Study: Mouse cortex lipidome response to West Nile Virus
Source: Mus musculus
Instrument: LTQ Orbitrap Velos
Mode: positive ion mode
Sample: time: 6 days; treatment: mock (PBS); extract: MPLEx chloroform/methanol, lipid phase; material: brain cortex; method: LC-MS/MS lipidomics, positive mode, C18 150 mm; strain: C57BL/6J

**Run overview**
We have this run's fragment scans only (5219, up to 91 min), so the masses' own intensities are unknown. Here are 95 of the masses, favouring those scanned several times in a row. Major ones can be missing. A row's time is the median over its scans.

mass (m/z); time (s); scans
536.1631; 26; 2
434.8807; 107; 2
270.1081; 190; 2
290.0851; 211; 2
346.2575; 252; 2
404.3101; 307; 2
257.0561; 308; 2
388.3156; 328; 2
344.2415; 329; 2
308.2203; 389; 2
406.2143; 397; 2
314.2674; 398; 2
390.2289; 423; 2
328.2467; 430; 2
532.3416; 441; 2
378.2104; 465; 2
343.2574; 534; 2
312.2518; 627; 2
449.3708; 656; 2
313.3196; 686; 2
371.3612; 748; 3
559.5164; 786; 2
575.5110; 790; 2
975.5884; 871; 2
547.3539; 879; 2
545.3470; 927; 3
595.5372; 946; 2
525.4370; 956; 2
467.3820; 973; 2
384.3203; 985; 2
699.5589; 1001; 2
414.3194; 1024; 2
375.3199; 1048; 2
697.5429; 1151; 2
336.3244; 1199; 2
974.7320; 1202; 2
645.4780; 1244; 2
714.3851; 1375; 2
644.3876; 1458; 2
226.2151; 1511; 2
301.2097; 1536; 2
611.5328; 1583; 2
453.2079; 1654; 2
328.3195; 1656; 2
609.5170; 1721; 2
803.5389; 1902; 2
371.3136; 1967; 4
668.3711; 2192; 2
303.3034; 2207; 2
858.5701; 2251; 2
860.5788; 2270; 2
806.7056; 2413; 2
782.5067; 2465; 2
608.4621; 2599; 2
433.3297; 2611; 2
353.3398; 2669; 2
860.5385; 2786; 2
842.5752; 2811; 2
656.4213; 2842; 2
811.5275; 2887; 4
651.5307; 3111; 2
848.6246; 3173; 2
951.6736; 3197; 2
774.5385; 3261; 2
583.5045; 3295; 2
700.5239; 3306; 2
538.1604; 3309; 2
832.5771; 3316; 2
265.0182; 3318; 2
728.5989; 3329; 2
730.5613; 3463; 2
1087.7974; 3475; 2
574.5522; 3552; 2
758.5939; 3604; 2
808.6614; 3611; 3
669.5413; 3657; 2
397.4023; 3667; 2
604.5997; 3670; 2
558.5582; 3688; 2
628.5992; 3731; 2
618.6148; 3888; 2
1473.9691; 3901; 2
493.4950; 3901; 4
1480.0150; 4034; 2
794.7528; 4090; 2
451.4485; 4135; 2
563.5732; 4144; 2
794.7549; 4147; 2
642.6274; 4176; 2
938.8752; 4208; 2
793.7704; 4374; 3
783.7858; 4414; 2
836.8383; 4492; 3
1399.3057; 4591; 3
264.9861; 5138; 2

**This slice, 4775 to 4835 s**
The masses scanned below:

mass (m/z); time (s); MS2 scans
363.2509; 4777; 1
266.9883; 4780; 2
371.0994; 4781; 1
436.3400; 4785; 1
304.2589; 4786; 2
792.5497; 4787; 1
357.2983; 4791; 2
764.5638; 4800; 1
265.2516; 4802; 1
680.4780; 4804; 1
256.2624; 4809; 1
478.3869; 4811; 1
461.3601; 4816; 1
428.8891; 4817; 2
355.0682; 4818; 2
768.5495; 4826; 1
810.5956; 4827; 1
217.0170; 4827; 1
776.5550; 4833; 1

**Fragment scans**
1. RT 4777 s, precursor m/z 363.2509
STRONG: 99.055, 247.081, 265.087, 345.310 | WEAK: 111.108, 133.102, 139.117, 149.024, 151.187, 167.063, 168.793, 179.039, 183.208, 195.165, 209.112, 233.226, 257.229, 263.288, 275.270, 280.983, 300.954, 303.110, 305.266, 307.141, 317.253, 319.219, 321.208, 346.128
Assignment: Composition C22H35O4+; not identified further. A better scan would help confirm this. Some main peaks are unassigned, so the spectrum may be mixed.

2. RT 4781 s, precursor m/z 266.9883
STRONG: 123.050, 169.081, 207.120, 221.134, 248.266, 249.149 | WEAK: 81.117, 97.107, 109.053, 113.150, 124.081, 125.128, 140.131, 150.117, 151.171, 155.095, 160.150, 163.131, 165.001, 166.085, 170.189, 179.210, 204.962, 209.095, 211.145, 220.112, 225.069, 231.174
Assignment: Likely inorganic or metal-containing ion. A better scan would help confirm this. Estimated probability 0.78.

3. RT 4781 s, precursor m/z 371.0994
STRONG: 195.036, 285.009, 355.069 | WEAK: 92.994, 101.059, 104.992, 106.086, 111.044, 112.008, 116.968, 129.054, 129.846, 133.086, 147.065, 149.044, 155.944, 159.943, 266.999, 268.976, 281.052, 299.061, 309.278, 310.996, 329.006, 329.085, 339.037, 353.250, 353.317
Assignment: Likely siloxane background ion. Estimated probability 0.95.

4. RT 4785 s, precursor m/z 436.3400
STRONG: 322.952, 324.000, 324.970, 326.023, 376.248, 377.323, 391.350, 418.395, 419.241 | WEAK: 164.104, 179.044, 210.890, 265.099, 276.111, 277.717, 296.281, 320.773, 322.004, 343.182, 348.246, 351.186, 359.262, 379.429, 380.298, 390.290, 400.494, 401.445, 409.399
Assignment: Tentative composition C26H46NO4+. A better scan would help confirm this. Some main peaks are unassigned, so the spectrum may be mixed.

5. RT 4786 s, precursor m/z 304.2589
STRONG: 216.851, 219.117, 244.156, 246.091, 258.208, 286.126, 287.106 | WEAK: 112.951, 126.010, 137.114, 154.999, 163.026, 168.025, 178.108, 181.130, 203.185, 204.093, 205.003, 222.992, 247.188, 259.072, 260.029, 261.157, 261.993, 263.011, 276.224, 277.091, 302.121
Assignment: Composition C18H35NNaO+; not identified further. Another ion of the same compound would help confirm this. Some main peaks are unassigned, so the spectrum may be mixed.

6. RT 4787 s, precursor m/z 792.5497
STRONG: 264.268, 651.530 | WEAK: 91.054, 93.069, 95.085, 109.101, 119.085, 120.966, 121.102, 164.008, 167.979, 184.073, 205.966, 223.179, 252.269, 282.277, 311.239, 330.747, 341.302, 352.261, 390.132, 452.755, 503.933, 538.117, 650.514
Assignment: Composition C45H79NO8P+; not identified further.

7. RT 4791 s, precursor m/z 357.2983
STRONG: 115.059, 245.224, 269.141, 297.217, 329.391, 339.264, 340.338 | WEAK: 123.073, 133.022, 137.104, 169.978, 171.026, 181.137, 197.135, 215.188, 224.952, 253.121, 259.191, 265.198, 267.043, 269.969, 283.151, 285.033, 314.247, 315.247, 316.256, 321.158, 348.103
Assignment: Tentative composition C21H41O4+. Some main peaks are unassigned, so the spectrum may be mixed.

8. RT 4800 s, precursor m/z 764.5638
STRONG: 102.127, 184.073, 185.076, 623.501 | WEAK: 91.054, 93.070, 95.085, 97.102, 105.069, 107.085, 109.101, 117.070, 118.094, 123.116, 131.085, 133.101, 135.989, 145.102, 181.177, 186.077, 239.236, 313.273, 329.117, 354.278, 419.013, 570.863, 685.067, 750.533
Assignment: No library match. Formula: undetermined. Fragments with one fitting formula: 131.085 C10H11+, 102.127 C6H16N+, 95.085 C7H11+.

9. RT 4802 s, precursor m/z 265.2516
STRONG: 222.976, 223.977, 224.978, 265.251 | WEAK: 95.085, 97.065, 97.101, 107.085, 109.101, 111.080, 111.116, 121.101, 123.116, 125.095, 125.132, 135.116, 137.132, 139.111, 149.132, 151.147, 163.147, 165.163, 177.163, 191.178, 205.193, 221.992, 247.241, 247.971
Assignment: Composition C18H33O+; not identified further. Some main peaks are unassigned, so the spectrum may be mixed.

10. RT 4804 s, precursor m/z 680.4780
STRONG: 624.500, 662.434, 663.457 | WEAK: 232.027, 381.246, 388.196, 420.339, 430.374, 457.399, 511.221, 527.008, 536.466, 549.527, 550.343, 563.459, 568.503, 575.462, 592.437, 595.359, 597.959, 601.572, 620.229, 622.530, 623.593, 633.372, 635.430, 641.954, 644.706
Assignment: Tentative composition C42H67NO4P+. Another ion of the same compound would help confirm this.

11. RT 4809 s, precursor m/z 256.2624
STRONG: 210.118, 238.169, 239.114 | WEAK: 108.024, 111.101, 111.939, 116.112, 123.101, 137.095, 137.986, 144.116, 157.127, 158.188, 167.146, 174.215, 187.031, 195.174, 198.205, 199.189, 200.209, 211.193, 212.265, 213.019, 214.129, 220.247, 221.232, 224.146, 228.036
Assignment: Tentative composition C16H34NO+. Some main peaks are unassigned, so the spectrum may be mixed.

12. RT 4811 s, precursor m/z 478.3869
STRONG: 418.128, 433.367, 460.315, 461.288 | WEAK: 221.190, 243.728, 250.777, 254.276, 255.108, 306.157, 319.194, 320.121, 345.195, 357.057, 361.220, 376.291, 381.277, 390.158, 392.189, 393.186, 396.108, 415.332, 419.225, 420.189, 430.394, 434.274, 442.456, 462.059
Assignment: Tentative composition C29H52NO4+.

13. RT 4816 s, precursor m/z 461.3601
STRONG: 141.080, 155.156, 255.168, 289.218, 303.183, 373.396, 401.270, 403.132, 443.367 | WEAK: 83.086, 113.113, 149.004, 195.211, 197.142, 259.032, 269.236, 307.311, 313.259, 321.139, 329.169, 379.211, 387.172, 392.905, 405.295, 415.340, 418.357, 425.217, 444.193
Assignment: Tentative composition C29H49O4+. A better scan would help confirm this.

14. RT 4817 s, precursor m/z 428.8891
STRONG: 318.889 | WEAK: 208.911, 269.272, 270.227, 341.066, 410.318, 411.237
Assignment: Composition C9H16Cl6O4P+; not identified further. A better scan would help confirm this.

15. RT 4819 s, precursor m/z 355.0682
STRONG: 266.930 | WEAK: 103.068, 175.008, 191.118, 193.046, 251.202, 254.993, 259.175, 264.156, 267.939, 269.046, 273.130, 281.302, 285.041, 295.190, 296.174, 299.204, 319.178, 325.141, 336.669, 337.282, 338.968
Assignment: Likely siloxane background ion. A better scan would help confirm this. Estimated probability 0.93.

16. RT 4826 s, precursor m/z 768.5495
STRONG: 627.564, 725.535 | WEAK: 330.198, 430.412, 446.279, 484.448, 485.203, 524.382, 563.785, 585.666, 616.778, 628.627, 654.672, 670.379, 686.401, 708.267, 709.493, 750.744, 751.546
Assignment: Tentative composition C43H79NO8P+. A better scan would help confirm this. Estimated probability 0.77.
Annotated peaks: 725.535 C41H76NO7P+•

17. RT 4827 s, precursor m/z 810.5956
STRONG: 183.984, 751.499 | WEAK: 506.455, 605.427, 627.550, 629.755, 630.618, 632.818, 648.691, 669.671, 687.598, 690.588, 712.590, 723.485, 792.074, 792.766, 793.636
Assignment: Tentative composition C46H85NO8P+. Some main peaks are unassigned, so the spectrum may be mixed.

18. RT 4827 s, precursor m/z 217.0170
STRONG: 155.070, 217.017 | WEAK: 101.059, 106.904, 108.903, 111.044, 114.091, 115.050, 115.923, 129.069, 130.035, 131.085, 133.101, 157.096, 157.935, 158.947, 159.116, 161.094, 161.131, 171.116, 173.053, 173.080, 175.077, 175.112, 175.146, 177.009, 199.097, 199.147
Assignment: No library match. Formula: undetermined. Fragments with one fitting formula: 111.044 C6H7O2+.

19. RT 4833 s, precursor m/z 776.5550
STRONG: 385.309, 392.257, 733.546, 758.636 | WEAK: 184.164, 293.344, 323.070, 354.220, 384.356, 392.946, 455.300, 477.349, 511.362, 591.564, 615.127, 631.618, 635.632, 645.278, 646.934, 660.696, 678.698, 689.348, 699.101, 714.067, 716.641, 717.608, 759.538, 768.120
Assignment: Tentative composition C45H79NO7P+. A better scan would help confirm this. Estimated probability 0.78.
Annotated peaks: 385.309 C26H41O2+

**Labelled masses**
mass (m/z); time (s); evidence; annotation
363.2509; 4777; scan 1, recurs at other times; probably C22H35O4+ (the spectrum may be mixed) (perhaps background, or a peak's tail)
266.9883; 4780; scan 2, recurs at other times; probably an inorganic or metal-containing ion (perhaps background, or a peak's tail)
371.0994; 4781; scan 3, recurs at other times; probably a siloxane background ion (perhaps background, or a peak's tail)
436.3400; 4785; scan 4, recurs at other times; tentatively C26H46NO4+ (the spectrum may be mixed) (perhaps background, or a peak's tail)
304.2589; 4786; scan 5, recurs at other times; probably C18H35NNaO+ (the spectrum may be mixed) (perhaps background, or a peak's tail)
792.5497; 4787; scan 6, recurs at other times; probably C45H79NO8P+ (perhaps background, or a peak's tail)
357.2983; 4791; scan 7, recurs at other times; tentatively C21H41O4+ (the spectrum may be mixed) (perhaps background, or a peak's tail)
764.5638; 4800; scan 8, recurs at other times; not assigned (perhaps background, or a peak's tail)
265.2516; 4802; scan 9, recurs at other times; probably C18H33O+ (the spectrum may be mixed) (perhaps background, or a peak's tail)
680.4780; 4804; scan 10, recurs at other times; tentatively C42H67NO4P+ (perhaps background, or a peak's tail)
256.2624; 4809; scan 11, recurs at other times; tentatively C16H34NO+ (the spectrum may be mixed) (perhaps background, or a peak's tail)
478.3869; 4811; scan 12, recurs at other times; tentatively C29H52NO4+ (perhaps background, or a peak's tail)
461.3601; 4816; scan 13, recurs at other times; tentatively C29H49O4+ (perhaps background, or a peak's tail)
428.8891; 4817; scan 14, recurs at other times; probably C9H16Cl6O4P+ (perhaps background, or a peak's tail)
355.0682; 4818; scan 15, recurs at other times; probably a siloxane background ion (perhaps background, or a peak's tail)
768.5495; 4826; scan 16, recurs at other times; tentatively C43H79NO8P+ (perhaps background, or a peak's tail)
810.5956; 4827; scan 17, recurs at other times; tentatively C46H85NO8P+ (the spectrum may be mixed) (perhaps background, or a peak's tail)
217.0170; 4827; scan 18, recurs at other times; not assigned (perhaps background, or a peak's tail)
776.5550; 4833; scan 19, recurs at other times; tentatively C45H79NO7P+ (perhaps background, or a peak's tail)